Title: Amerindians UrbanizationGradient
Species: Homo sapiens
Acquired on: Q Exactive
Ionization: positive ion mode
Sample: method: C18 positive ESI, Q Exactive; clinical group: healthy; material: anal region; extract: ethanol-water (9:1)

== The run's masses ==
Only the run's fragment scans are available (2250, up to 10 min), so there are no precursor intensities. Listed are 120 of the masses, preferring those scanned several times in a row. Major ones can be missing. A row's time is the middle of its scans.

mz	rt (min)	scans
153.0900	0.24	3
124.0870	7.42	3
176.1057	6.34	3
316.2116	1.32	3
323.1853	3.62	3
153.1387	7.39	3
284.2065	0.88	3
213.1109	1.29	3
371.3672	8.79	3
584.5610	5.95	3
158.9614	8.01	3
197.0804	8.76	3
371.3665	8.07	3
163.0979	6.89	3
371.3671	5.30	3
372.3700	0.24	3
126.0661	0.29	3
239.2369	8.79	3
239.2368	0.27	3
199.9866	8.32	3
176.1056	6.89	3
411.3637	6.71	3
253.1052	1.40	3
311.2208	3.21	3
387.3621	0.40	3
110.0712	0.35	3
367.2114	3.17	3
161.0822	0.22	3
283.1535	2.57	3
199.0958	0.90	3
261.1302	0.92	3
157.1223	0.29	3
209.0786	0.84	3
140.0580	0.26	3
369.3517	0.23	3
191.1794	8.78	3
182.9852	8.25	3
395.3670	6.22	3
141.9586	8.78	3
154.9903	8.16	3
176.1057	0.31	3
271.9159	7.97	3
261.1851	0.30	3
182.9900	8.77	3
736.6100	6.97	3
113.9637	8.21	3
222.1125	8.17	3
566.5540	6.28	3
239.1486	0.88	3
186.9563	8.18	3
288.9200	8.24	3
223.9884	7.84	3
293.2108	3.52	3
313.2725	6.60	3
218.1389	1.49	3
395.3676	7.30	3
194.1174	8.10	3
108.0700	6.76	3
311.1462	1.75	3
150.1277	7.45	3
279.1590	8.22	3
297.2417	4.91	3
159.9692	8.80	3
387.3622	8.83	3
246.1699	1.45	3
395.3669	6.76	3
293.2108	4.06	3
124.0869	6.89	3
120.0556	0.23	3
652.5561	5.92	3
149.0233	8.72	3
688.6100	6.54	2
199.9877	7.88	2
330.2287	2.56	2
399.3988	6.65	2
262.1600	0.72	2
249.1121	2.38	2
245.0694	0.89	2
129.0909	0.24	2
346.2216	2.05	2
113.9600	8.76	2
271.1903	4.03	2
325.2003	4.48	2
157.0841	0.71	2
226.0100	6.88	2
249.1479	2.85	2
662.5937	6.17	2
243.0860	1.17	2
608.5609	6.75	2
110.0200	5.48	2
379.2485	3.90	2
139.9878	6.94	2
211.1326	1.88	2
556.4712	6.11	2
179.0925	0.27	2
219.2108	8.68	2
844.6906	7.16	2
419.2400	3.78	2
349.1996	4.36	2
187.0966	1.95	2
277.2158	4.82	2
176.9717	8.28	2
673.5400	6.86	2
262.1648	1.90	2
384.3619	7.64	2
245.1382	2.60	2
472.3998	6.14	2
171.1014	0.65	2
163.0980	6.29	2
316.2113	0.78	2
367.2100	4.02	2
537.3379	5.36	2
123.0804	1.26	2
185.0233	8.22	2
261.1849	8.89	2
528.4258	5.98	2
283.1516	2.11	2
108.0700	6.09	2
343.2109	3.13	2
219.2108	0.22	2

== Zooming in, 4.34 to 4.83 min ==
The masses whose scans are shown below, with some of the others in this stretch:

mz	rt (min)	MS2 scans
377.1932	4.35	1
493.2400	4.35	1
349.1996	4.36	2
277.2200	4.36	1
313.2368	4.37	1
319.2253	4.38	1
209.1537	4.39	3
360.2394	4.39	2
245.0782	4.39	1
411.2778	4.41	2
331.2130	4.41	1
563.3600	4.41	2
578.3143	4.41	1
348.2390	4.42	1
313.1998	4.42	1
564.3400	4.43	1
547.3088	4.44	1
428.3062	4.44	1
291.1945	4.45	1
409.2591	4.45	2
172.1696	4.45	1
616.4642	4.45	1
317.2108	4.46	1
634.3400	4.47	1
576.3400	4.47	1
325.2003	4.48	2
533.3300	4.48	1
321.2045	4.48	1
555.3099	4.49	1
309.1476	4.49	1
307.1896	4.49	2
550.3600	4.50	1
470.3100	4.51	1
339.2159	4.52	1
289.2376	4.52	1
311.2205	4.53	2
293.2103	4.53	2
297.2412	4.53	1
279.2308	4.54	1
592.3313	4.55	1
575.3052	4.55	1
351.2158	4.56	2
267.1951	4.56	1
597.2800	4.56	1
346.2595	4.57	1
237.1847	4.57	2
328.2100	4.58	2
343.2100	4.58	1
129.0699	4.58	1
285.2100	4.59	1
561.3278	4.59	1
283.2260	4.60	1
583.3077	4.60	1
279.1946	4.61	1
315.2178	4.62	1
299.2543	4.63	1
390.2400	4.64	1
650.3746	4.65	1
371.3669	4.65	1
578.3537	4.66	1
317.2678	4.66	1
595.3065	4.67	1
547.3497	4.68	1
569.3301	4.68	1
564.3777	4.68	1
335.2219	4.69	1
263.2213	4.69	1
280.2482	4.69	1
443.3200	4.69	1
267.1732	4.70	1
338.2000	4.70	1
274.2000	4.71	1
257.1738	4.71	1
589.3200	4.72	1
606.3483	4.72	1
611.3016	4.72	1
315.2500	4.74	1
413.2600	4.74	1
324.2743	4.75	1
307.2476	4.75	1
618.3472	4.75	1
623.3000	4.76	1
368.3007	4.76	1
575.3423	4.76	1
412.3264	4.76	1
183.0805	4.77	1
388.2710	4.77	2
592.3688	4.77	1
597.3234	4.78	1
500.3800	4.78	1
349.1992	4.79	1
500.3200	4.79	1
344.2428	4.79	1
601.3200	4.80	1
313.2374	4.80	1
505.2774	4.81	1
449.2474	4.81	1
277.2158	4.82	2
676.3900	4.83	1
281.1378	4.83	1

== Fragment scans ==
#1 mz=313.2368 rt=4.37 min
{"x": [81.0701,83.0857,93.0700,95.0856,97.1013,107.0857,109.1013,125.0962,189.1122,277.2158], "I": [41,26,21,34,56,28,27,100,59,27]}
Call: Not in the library, but it fragments like FA 18:2;O offset by +15.9949 = +O. That gives C18H32O4 ([M+H]+). The link is tentative.
Fragment ions: m/z 81.0701 C6H9+; m/z 83.0857 C6H11+; m/z 93.0700 C7H9+; m/z 95.0856 C7H11+; m/z 97.1013 C7H13+; m/z 107.0857 C8H11+; m/z 109.1013 C8H13+; m/z 189.1122 C9H17O4+; m/z 277.2158 C18H29O2+ (2 H2O lost)

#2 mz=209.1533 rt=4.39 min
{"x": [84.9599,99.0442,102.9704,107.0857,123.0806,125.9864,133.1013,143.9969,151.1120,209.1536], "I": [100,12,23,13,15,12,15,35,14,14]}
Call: C13H21O2+; most likely C13H20O2 as [M+H]+. No structure assigned. Much of the strong signal is not assigned to this ion.

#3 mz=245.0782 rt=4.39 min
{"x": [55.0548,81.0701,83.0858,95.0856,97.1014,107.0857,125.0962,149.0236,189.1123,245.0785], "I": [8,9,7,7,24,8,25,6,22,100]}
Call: Tentative composition C12H14NaO4+. A better scan would help confirm this.
Fragment ions: m/z 55.0548 C4H7+; m/z 81.0701 C6H9+; m/z 83.0858 C6H11+; m/z 95.0856 C7H11+; m/z 107.0857 C8H11+; m/z 149.0236 C8H5O3+ (C4H9NaO lost); m/z 245.0785 C12H14NaO4+ precursor

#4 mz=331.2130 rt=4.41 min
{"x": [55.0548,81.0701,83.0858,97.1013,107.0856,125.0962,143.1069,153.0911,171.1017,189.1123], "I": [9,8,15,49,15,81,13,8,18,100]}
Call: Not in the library, but it fragments like MG 9:1;O2 offset by +68.0626 = +C5H8. That gives C17H30O6 ([M+H]+). The link is tentative.
Fragment ions: m/z 55.0548 C4H7+; m/z 81.0701 C6H9+; m/z 83.0858 C6H11+; m/z 97.1013 C7H13+; m/z 107.0856 C8H11+; m/z 143.1069 C8H15O2+; m/z 153.0911 C9H13O2+; m/z 171.1017 C9H15O3+; m/z 189.1123 C9H17O4+

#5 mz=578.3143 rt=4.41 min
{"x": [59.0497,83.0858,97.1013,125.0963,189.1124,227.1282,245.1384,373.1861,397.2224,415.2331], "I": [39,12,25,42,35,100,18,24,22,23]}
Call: Tentative composition C27H48NO12+.
Fragment ions: m/z 59.0497 C3H7O+; m/z 83.0858 C6H11+; m/z 97.1013 C7H13+; m/z 189.1124 C9H17O4+; m/z 227.1282 C12H19O4+; m/z 245.1384 C12H21O5+; m/z 373.1861 C18H29O8+; m/z 397.2224 C21H33O7+; m/z 415.2331 C21H35O8+

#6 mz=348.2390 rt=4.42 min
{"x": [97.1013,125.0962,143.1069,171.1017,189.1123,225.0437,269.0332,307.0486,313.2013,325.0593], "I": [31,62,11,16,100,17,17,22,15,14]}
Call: Appears at about the same time as scan 4, and together they fit one molecule, C17H30O6, as [M+H]+ there and [M+NH4]+ here. That would make the ion C17H34NO6+.
Fragment ions: m/z 97.1013 C7H13+; m/z 143.1069 C8H15O2+; m/z 171.1017 C9H15O3+; m/z 189.1123 C9H17O4+; m/z 313.2013 C17H29O5+ (H2O + NH3 lost)

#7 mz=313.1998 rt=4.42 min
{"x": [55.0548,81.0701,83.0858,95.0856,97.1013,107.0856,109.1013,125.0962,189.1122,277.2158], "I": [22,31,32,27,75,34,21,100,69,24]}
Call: Tentative composition C17H29O5+.
Fragment ions: m/z 55.0548 C4H7+; m/z 81.0701 C6H9+; m/z 83.0858 C6H11+; m/z 95.0856 C7H11+; m/z 97.1013 C7H13+; m/z 107.0856 C8H11+; m/z 109.1013 C8H13+; m/z 189.1122 C9H17O4+

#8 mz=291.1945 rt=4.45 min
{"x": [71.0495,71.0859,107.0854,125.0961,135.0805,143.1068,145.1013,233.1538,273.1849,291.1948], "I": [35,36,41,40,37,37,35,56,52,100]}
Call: Composition C18H27O3+; not identified further.
Fragment ions: m/z 71.0495 C4H7O+; m/z 71.0859 C5H11+; m/z 107.0854 C8H11+; m/z 135.0805 C9H11O+; m/z 143.1068 C8H15O2+; m/z 145.1013 C11H13+; m/z 233.1538 C15H21O2+ (C3H6O lost); m/z 273.1849 C18H25O2+ (H2O lost); m/z 291.1948 C18H27O3+ precursor

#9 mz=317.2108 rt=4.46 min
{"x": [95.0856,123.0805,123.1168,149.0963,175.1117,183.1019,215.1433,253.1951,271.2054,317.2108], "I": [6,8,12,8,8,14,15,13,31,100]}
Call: Composition C20H29O3+; not identified further. Class: Prenol lipids.
Fragment ions: m/z 95.0856 C7H11+; m/z 123.1168 C9H15+; m/z 149.0963 C10H13O+; m/z 175.1117 C12H15O+; m/z 183.1019 C10H15O3+; m/z 215.1433 C15H19O+; m/z 253.1951 C19H25+ (CH2O2 + H2O lost); m/z 271.2054 C19H27O+ (CH2O2 lost); m/z 317.2108 C20H29O3+ precursor

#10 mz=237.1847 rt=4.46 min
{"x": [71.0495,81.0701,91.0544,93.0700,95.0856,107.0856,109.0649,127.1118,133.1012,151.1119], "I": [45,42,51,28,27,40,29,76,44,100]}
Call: Composition C15H25O2+; not identified further.
Fragment ions: m/z 71.0495 C4H7O+; m/z 81.0701 C6H9+; m/z 91.0544 C7H7+; m/z 93.0700 C7H9+; m/z 95.0856 C7H11+; m/z 107.0856 C8H11+; m/z 109.0649 C7H9O+; m/z 127.1118 C8H15O+; m/z 151.1119 C10H15O+ (C5H10O lost)

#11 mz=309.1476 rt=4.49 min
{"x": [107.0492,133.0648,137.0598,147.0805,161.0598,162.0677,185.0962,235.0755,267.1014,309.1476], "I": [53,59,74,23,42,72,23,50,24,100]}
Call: Composition C20H21O3+; not identified further.
Fragment ions: m/z 107.0492 C7H7O+; m/z 133.0648 C9H9O+; m/z 137.0598 C8H9O2+; m/z 147.0805 C10H11O+; m/z 161.0598 C10H9O2+; m/z 162.0677 C10H10O2+•; m/z 185.0962 C13H13O+; m/z 235.0755 C16H11O2+ (C4H10O lost); m/z 267.1014 C17H15O3+ (C3H6 lost); m/z 309.1476 C20H21O3+ precursor

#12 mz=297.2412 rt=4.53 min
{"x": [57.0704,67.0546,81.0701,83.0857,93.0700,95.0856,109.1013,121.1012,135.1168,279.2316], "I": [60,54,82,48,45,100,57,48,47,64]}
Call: Composition C18H33O3+; not identified further.
Fragment ions: m/z 57.0704 C4H9+; m/z 67.0546 C5H7+; m/z 81.0701 C6H9+; m/z 83.0857 C6H11+; m/z 93.0700 C7H9+; m/z 95.0856 C7H11+; m/z 109.1013 C8H13+; m/z 135.1168 C10H15+; m/z 279.2316 C18H31O2+ (H2O lost)

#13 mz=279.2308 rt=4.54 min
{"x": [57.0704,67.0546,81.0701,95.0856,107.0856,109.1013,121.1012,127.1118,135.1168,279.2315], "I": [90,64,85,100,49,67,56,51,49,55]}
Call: Composition C18H31O2+; not identified further.
Fragment ions: m/z 57.0704 C4H9+; m/z 67.0546 C5H7+; m/z 81.0701 C6H9+; m/z 95.0856 C7H11+; m/z 107.0856 C8H11+; m/z 109.1013 C8H13+; m/z 127.1118 C8H15O+; m/z 135.1168 C10H15+; m/z 279.2315 C18H31O2+ precursor

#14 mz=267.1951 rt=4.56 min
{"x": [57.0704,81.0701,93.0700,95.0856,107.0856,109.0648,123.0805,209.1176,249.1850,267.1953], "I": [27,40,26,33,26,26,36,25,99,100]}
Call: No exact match. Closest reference: FA 18:2;O3 ([M+H-2H2O]+ 293.2111), shifted by -26.0157 (-C2H2). That gives C16H27O3+. The scaffold is a hypothesis.
Fragment ions: m/z 57.0704 C4H9+; m/z 81.0701 C6H9+; m/z 93.0700 C7H9+; m/z 95.0856 C7H11+; m/z 107.0856 C8H11+; m/z 109.0648 C7H9O+; m/z 249.1850 C16H25O2+ (H2O lost); m/z 267.1953 C16H27O3+ precursor

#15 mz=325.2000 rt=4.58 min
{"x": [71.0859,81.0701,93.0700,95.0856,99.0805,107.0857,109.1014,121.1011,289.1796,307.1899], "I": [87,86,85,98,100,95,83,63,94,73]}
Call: Composition C18H29O5+; not identified further.
Fragment ions: m/z 71.0859 C5H11+; m/z 81.0701 C6H9+; m/z 93.0700 C7H9+; m/z 95.0856 C7H11+; m/z 99.0805 C6H11O+; m/z 107.0857 C8H11+; m/z 109.1014 C8H13+; m/z 289.1796 C18H25O3+ (2 H2O lost); m/z 307.1899 C18H27O4+ (H2O lost)

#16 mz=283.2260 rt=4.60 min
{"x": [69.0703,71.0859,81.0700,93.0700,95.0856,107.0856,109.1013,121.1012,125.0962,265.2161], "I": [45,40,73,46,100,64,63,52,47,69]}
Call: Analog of FA 18:3;O; mass difference -12.0000, -C. So [M+H]+ of C17H30O3. The scaffold is a hypothesis.
Fragment ions: m/z 69.0703 C5H9+; m/z 71.0859 C5H11+; m/z 81.0700 C6H9+; m/z 93.0700 C7H9+; m/z 95.0856 C7H11+; m/z 107.0856 C8H11+; m/z 109.1013 C8H13+; m/z 265.2161 C17H29O2+ (H2O lost)

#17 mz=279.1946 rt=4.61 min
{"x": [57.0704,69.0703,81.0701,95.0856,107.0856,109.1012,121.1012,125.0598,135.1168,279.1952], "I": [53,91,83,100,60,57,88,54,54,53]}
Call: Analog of FA 18:4; mass difference +1.9793, +O -CH2. That gives C17H26O3 ([M+H]+). The scaffold is a hypothesis.
Fragment ions: m/z 57.0704 C4H9+; m/z 69.0703 C5H9+; m/z 81.0701 C6H9+; m/z 95.0856 C7H11+; m/z 107.0856 C8H11+; m/z 109.1012 C8H13+; m/z 125.0598 C7H9O2+; m/z 135.1168 C10H15+; m/z 279.1952 C17H27O3+ precursor

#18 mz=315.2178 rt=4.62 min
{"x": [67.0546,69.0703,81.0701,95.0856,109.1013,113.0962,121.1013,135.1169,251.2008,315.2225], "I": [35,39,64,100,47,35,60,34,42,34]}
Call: Composition C17H31O5+; not identified further.
Fragment ions: m/z 67.0546 C5H7+; m/z 69.0703 C5H9+; m/z 81.0701 C6H9+; m/z 95.0856 C7H11+; m/z 109.1013 C8H13+; m/z 113.0962 C7H13O+; m/z 135.1169 C10H15+; m/z 251.2008 C16H27O2+ (CH2O2 + H2O lost)

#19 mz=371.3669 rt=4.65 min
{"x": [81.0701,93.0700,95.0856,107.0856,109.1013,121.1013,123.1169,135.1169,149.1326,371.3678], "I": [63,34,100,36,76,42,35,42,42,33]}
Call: Composition C27H47+; not identified further.
Fragment ions: m/z 81.0701 C6H9+; m/z 93.0700 C7H9+; m/z 95.0856 C7H11+; m/z 107.0856 C8H11+; m/z 109.1013 C8H13+; m/z 123.1169 C9H15+; m/z 135.1169 C10H15+; m/z 149.1326 C11H17+; m/z 371.3678 C27H47+ precursor

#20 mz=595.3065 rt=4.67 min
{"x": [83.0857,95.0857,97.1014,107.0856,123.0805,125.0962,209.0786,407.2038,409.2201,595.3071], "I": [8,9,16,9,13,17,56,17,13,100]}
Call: Fragments with one fitting formula: 107.0856 C8H11+, 97.1014 C7H13+, 95.0857 C7H11+, 83.0857 C6H11+. Candidate ion formulas, none certain: C29H48NaO11+ 0.10. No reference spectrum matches.

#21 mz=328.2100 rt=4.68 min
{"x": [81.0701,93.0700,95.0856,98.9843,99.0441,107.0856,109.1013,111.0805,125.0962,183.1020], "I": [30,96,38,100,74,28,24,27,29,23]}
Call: C17H30NO5+; most likely C17H26O5 as [M+NH4]+. No structure assigned.
Fragment ions: m/z 81.0701 C6H9+; m/z 93.0700 C7H9+; m/z 95.0856 C7H11+; m/z 99.0441 C5H7O2+; m/z 107.0856 C8H11+; m/z 109.1013 C8H13+; m/z 111.0805 C7H11O+; m/z 183.1020 C10H15O3+

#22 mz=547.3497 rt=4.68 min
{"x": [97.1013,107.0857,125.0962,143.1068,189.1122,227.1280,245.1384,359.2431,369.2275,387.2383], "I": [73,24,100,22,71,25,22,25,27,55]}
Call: C28H51O10+; most likely C28H50O10 as [M+H]+. No structure assigned.
Fragment ions: m/z 97.1013 C7H13+; m/z 107.0857 C8H11+; m/z 143.1068 C8H15O2+; m/z 189.1122 C9H17O4+; m/z 227.1280 C12H19O4+; m/z 245.1384 C12H21O5+; m/z 359.2431 C19H35O6+; m/z 369.2275 C20H33O6+; m/z 387.2383 C20H35O7+

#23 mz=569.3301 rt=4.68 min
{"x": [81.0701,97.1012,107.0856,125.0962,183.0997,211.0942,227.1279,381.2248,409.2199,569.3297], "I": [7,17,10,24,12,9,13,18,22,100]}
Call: Comes out with scan 22, and together they fit one molecule, C28H50O10, as [M+H]+ there and [M+Na]+ here. That would make the ion C28H50NaO10+.
Fragment ions: m/z 81.0701 C6H9+; m/z 97.1012 C7H13+; m/z 107.0856 C8H11+; m/z 183.0997 C8H16NaO3+; m/z 211.0942 C9H16NaO4+; m/z 227.1279 C12H19O4+; m/z 381.2248 C19H34NaO6+; m/z 409.2199 C20H34NaO7+; m/z 569.3297 C28H50NaO10+ precursor

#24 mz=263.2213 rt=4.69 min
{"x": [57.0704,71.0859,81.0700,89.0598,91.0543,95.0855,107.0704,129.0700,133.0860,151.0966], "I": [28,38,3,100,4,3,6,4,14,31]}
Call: [M+H]+ of C14H30O4, probably 2-[2-(2-octoxyethoxy)ethoxy]ethanol, CCCCCCCCOCCOCCOCCO.
Chance of each structure for C14H30O4 [M+H]+: 2-[2-(2-octoxyethoxy)ethoxy]ethanol, CCCCCCCCOCCOCCOCCO: 71%; 2-[2-[2-(2-ethylhexoxy)ethoxy]ethoxy]ethanol, CCCCC(CC)COCCOCCOCCO: 4%; other: 25%
Fragment ions: m/z 57.0704 C4H9+ (*CCCC); m/z 71.0859 C5H11+ (*CCCCC); m/z 107.0704 C4H11O3+ (*OCCOCCO); m/z 151.0966 C6H15O4+ (*OCCOCCOCCO)

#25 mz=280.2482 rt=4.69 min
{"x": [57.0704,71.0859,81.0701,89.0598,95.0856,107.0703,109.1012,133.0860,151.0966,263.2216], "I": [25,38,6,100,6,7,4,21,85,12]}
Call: Elutes with scan 24, and together they fit one molecule, C14H30O4, as [M+H]+ there and [M+NH4]+ here. Tentatively 2-[2-(2-octoxyethoxy)ethoxy]ethanol, CCCCCCCCOCCOCCOCCO (C14H30O4, [M+NH4]+).
Chance of each structure for C14H30O4 [M+NH4]+: 2-[2-(2-octoxyethoxy)ethoxy]ethanol, CCCCCCCCOCCOCCOCCO: 58%; 2-[2-[2-(2-ethylhexoxy)ethoxy]ethoxy]ethanol, CCCCC(CC)COCCOCCOCCO: 4%; other: 38%
Fragment ions: m/z 57.0704 C4H9+; m/z 71.0859 C5H11+; m/z 81.0701 C6H9+; m/z 95.0856 C7H11+; m/z 107.0703 C4H11O3+; m/z 109.1012 C8H13+; m/z 151.0966 C6H15O4+; m/z 263.2216 C14H31O4+ (NH3 lost)

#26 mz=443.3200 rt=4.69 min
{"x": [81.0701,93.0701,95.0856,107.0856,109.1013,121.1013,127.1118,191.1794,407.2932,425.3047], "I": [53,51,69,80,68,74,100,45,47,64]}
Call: Fragments with one fitting formula: 109.1013 C8H13+, 107.0856 C8H11+, 95.0856 C7H11+, 93.0701 C7H9+, 81.0701 C6H9+. Formula: undetermined. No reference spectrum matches.

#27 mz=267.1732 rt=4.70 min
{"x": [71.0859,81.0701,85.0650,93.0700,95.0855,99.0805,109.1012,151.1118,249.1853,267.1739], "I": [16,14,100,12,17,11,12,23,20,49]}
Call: Tentative composition C19H23O+.
Fragment ions: m/z 71.0859 C5H11+; m/z 81.0701 C6H9+; m/z 85.0650 C5H9O+; m/z 93.0700 C7H9+; m/z 95.0855 C7H11+; m/z 99.0805 C6H11O+; m/z 109.1012 C8H13+; m/z 151.1118 C10H15O+; m/z 267.1739 C19H23O+ precursor

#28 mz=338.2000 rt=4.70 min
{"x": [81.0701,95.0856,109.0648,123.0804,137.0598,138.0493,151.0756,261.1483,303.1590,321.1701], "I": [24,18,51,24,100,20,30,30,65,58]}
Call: Fragments with one fitting formula: 95.0856 C7H11+, 81.0701 C6H9+. Formula: undetermined. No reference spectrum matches.

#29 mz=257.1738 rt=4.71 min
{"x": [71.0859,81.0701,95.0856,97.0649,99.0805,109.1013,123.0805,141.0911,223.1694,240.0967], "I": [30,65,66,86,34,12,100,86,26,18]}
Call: C14H25O4+; most likely C14H24O4 as [M+H]+. No structure assigned.
Fragment ions: m/z 71.0859 C5H11+; m/z 81.0701 C6H9+; m/z 95.0856 C7H11+; m/z 97.0649 C6H9O+; m/z 99.0805 C6H11O+; m/z 109.1013 C8H13+; m/z 141.0911 C8H13O2+

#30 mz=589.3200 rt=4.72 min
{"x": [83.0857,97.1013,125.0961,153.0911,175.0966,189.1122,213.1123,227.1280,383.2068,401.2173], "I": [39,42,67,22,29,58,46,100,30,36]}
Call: Tentative composition C29H49O12+.
Fragment ions: m/z 83.0857 C6H11+; m/z 97.1013 C7H13+; m/z 153.0911 C9H13O2+; m/z 175.0966 C8H15O4+; m/z 189.1122 C9H17O4+; m/z 213.1123 C11H17O4+; m/z 227.1280 C12H19O4+; m/z 383.2068 C20H31O7+; m/z 401.2173 C20H33O8+

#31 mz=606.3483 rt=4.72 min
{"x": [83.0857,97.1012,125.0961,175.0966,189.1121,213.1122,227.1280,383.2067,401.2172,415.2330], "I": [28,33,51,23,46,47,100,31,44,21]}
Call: Tentative composition C29H52NO12+.
Fragment ions: m/z 83.0857 C6H11+; m/z 97.1012 C7H13+; m/z 175.0966 C8H15O4+; m/z 189.1121 C9H17O4+; m/z 213.1122 C11H17O4+; m/z 227.1280 C12H19O4+; m/z 383.2067 C20H31O7+; m/z 401.2172 C20H33O8+; m/z 415.2330 C21H35O8+

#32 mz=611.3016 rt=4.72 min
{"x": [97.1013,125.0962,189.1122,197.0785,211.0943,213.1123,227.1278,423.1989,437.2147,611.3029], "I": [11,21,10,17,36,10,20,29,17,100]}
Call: Tentative composition C29H48NaO12+.
Fragment ions: m/z 97.1013 C7H13+; m/z 189.1122 C9H17O4+; m/z 197.0785 C8H14NaO4+; m/z 211.0943 C9H16NaO4+; m/z 213.1123 C11H17O4+; m/z 227.1278 C12H19O4+; m/z 423.1989 C20H32NaO8+; m/z 611.3029 C29H48NaO12+ precursor

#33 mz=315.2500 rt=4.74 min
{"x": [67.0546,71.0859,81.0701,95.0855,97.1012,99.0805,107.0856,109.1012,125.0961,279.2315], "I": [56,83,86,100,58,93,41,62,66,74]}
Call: Fragments with one fitting formula: 109.1012 C8H13+, 107.0856 C8H11+, 97.1012 C7H13+, 95.0855 C7H11+, 81.0701 C6H9+, 71.0859 C5H11+, 67.0546 C5H7+. Formula: undetermined. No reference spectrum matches.

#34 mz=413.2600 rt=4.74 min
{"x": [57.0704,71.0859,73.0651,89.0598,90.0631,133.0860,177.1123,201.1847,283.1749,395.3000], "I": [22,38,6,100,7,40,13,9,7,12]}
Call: Fragments with one fitting formula: 89.0598 C4H9O2+, 71.0859 C5H11+, 57.0704 C4H9+. Formula: undetermined. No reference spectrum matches.

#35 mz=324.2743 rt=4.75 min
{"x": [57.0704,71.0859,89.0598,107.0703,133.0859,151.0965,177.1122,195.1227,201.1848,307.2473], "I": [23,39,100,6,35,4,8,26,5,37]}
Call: Tentatively CCCCCCCCOCCOCCOCCOCCO (C16H34O5, [M+NH4]+). Class: Organooxygen compounds.
Chance of each structure for C16H34O5 [M+NH4]+: CCCCCCCCOCCOCCOCCOCCO: 65%; other: 35%
Fragment ions: m/z 57.0704 C4H9+; m/z 71.0859 C5H11+; m/z 89.0598 C4H9O2+; m/z 107.0703 C4H11O3+; m/z 151.0965 C6H15O4+; m/z 177.1122 C8H17O4+; m/z 195.1227 C8H19O5+; m/z 307.2473 C16H35O5+ (NH3 lost)

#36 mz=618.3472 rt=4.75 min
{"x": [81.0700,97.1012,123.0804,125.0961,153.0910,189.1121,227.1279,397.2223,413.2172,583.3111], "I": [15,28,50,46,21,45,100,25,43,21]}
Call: Tentative composition C30H52NO12+. This ion alone may not settle the call.
Fragment ions: m/z 81.0700 C6H9+; m/z 97.1012 C7H13+; m/z 153.0910 C9H13O2+; m/z 189.1121 C9H17O4+; m/z 227.1279 C12H19O4+; m/z 397.2223 C21H33O7+; m/z 413.2172 C21H33O8+; m/z 583.3111 C30H47O11+ (H2O + NH3 lost)

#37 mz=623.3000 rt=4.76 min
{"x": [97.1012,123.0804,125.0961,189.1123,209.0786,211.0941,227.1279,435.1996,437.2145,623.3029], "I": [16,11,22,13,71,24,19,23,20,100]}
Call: Tentative composition C30H48NaO12+.
Fragment ions: m/z 97.1012 C7H13+; m/z 189.1123 C9H17O4+; m/z 209.0786 C9H14NaO4+; m/z 211.0941 C9H16NaO4+; m/z 227.1279 C12H19O4+; m/z 623.3029 C30H48NaO12+ precursor

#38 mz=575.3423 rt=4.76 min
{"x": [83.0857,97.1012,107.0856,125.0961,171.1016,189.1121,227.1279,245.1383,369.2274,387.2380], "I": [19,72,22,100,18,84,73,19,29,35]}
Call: Tentative composition C29H51O11+.
Fragment ions: m/z 83.0857 C6H11+; m/z 97.1012 C7H13+; m/z 107.0856 C8H11+; m/z 171.1016 C9H15O3+; m/z 189.1121 C9H17O4+; m/z 227.1279 C12H19O4+; m/z 245.1383 C12H21O5+; m/z 369.2274 C20H33O6+; m/z 387.2380 C20H35O7+

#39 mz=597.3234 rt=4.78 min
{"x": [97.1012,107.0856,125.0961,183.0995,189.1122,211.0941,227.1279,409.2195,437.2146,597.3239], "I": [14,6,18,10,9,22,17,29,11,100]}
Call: Tentative composition C29H50NaO11+.
Fragment ions: m/z 97.1012 C7H13+; m/z 107.0856 C8H11+; m/z 183.0995 C8H16NaO3+; m/z 189.1122 C9H17O4+; m/z 211.0941 C9H16NaO4+; m/z 227.1279 C12H19O4+; m/z 409.2195 C20H34NaO7+; m/z 437.2146 C21H34NaO8+; m/z 597.3239 C29H50NaO11+ precursor

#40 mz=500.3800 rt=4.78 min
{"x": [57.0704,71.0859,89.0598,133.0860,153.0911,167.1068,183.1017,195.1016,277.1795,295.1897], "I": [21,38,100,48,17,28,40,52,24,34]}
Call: C24H54NO9+; most likely C24H50O9 as [M+NH4]+. No structure assigned.
Chance of each structure for C24H50O9 [M+NH4]+: CCCCCCCCOCCOCCOCCOCCOCCOCCOCCOCCO: 36%; other: 64%
Fragment ions: m/z 57.0704 C4H9+; m/z 71.0859 C5H11+; m/z 89.0598 C4H9O2+; m/z 153.0911 C9H13O2+; m/z 167.1068 C10H15O2+; m/z 183.1017 C10H15O3+; m/z 195.1016 C11H15O3+

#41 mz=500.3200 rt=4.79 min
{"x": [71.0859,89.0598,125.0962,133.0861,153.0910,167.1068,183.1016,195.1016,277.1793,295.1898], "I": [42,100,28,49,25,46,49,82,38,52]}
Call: Fragments with one fitting formula: 89.0598 C4H9O2+, 71.0859 C5H11+. Candidate ion formulas, none certain: C26H46NO8+ 0.27. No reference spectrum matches.

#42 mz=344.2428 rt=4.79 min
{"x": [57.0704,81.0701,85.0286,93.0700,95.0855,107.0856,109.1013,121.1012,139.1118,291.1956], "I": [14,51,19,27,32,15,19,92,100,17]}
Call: C18H34NO5+; most likely C18H30O5 as [M+NH4]+. No structure assigned. A better scan would help confirm this.
Fragment ions: m/z 57.0704 C4H9+; m/z 81.0701 C6H9+; m/z 85.0286 C4H5O2+; m/z 93.0700 C7H9+; m/z 95.0855 C7H11+; m/z 107.0856 C8H11+; m/z 109.1013 C8H13+; m/z 139.1118 C9H15O+; m/z 291.1956 C18H27O3+ (2 H2O + NH3 lost)

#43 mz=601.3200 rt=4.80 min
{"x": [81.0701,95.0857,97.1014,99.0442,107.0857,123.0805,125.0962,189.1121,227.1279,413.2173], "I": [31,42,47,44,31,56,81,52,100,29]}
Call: C30H49O12+; most likely C30H48O12 as [M+H]+. No structure assigned. A better scan would help confirm this.
Fragment ions: m/z 81.0701 C6H9+; m/z 95.0857 C7H11+; m/z 97.1014 C7H13+; m/z 99.0442 C5H7O2+; m/z 107.0857 C8H11+; m/z 189.1121 C9H17O4+; m/z 227.1279 C12H19O4+; m/z 413.2173 C21H33O8+

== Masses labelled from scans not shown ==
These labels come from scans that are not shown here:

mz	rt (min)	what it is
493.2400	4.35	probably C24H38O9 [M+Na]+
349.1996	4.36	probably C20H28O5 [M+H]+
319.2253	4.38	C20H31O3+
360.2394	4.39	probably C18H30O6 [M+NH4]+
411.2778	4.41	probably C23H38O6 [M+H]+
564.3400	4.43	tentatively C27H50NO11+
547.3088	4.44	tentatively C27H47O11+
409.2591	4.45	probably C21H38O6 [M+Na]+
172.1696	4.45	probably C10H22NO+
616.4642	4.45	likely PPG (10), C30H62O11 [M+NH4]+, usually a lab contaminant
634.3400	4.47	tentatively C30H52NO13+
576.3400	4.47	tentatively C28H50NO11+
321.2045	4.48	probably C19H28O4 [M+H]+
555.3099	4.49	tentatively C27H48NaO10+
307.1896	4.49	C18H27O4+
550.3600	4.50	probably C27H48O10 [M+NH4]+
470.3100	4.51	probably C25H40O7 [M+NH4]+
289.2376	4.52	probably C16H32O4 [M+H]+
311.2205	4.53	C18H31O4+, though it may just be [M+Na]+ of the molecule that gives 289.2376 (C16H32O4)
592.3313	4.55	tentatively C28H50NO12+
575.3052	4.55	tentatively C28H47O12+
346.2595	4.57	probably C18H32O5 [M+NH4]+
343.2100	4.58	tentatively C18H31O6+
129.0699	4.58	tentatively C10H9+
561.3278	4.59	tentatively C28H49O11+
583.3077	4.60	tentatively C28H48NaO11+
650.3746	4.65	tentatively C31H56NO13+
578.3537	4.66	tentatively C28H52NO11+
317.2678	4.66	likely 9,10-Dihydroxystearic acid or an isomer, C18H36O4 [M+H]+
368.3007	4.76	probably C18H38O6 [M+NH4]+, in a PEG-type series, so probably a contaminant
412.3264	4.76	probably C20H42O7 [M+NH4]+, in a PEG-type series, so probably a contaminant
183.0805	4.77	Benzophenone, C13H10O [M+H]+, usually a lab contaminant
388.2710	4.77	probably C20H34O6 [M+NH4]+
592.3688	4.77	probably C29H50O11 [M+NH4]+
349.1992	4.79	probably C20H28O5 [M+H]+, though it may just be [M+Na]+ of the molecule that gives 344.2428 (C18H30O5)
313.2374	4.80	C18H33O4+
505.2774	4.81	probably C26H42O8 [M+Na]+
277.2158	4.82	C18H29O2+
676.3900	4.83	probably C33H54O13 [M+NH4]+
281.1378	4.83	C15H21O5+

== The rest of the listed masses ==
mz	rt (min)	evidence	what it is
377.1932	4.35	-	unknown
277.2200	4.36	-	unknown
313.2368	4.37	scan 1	probably C18H32O4 [M+H]+
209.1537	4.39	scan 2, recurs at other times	probably C13H20O2 [M+H]+ (the spectrum may be mixed) (perhaps background, or a peak's tail)
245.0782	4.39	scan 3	tentatively C12H14NaO4+
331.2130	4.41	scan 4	probably C17H30O6 [M+H]+
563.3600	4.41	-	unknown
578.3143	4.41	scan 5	tentatively C27H48NO12+
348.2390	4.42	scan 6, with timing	probably [M+NH4]+ of the molecule that gives 331.2130 (C17H30O6)
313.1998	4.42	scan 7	tentatively C17H29O5+
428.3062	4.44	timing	probably [M+NH4]+ of the molecule that gives 411.2778 (C23H38O6)
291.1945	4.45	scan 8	C18H27O3+
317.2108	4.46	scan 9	C20H29O3+
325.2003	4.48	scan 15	C18H29O5+
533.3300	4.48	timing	probably [M+H]+ of the molecule that gives 550.3600 (C27H48O10)
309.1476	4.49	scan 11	C20H21O3+
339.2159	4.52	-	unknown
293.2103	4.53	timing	probably [M+H-2H2O]+ of the molecule that gives 346.2595 (C18H32O5)
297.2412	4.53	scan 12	C18H33O3+
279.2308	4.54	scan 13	C18H31O2+
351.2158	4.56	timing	probably [M+Na]+ of the molecule that gives 346.2595 (C18H32O5)
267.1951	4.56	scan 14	C16H27O3+
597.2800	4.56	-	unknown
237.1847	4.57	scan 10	C15H25O2+
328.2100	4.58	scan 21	probably C17H26O5 [M+NH4]+
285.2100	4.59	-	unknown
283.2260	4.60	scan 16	probably C17H30O3 [M+H]+
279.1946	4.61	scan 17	probably C17H26O3 [M+H]+
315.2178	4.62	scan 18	C17H31O5+
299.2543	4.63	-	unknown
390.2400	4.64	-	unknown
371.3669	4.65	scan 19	C27H47+
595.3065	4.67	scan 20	unknown
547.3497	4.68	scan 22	probably C28H50O10 [M+H]+
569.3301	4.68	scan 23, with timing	probably [M+Na]+ of the molecule that gives 547.3497 (C28H50O10)
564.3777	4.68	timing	probably [M+NH4]+ of the molecule that gives 547.3497 (C28H50O10)
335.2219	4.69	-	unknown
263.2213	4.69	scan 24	likely 2-[2-(2-octoxyethoxy)ethoxy]ethanol, C14H30O4 [M+H]+, usually a lab contaminant
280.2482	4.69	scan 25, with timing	probably [M+NH4]+ of the molecule that gives 263.2213 (likely 2-[2-(2-octoxyethoxy)ethoxy]ethanol), usually a lab contaminant
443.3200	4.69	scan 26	unknown
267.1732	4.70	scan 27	tentatively C19H23O+
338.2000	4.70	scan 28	unknown
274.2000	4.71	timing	probably [M+NH4]+ of the molecule that gives 257.1738 (C14H24O4)
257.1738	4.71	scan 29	probably C14H24O4 [M+H]+
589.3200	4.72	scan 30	tentatively C29H49O12+
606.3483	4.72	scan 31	tentatively C29H52NO12+
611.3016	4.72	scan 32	tentatively C29H48NaO12+
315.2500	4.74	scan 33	unknown
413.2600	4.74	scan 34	unknown
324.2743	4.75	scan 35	tentatively CCCCCCCCOCCOCCOCCOCCO, C16H34O5 [M+NH4]+, usually a lab contaminant
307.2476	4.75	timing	probably [M+H]+ of the molecule that gives 324.2743 (tentatively CCCCCCCCOCCOCCOCCOCCO), usually a lab contaminant
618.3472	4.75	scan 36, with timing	probably [M+NH4]+ of the molecule that gives 601.3200 (C30H48O12)
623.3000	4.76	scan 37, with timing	probably [M+Na]+ of the molecule that gives 601.3200 (C30H48O12)
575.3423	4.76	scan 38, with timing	probably [M+H]+ of the molecule that gives 592.3688 (C29H50O11)
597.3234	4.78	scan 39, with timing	probably [M+Na]+ of the molecule that gives 592.3688 (C29H50O11)
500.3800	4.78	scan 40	probably C24H50O9 [M+NH4]+, in a PEG-type series, so probably a contaminant
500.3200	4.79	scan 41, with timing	probably [M+NH4]+ of the molecule that gives 505.2774 (C26H42O8)
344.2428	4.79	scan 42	probably C18H30O5 [M+NH4]+
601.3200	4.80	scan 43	probably C30H48O12 [M+H]+
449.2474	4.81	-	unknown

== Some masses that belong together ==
- At 4.41 min, 2 masses probably come from one molecule, C23H38O6: 411.2778 [M+H]+ and 428.3062 [M+NH4]+.
- At 4.41 min, 2 masses probably come from one molecule, C17H30O6: 331.2130 [M+H]+ and 348.2390 [M+NH4]+.
- At 4.50 min, 2 masses probably come from one molecule, C27H48O10: 550.3600 [M+NH4]+ and 533.3300 [M+H]+.
- At 4.57 min, 3 masses probably come from one molecule, C18H32O5: 346.2595 [M+NH4]+, 351.2158 [M+Na]+ and 293.2103 [M+H-2H2O]+.
- At 4.68 min, 3 masses probably come from one molecule, C28H50O10: 547.3497 [M+H]+, 569.3301 [M+Na]+ and 564.3777 [M+NH4]+.
- At 4.69 min, 2 masses probably come from one molecule, likely 2-[2-(2-octoxyethoxy)ethoxy]ethanol (C14H30O4), usually a lab contaminant: 263.2213 [M+H]+ and 280.2482 [M+NH4]+.
- At 4.71 min, 2 masses probably come from one molecule, C14H24O4: 257.1738 [M+H]+ and 274.2000 [M+NH4]+.
- At 4.75 min, 2 masses probably come from one molecule, tentatively CCCCCCCCOCCOCCOCCOCCO (C16H34O5), usually a lab contaminant: 324.2743 [M+NH4]+ and 307.2476 [M+H]+.
- At 4.77 min, 3 masses probably come from one molecule, C29H50O11: 592.3688 [M+NH4]+, 575.3423 [M+H]+ and 597.3234 [M+Na]+.
- At 4.80 min, 3 masses probably come from one molecule, C30H48O12: 601.3200 [M+H]+, 623.3000 [M+Na]+ and 618.3472 [M+NH4]+.
- At 4.81 min, 2 masses probably come from one molecule, C26H42O8: 505.2774 [M+Na]+ and 500.3200 [M+NH4]+.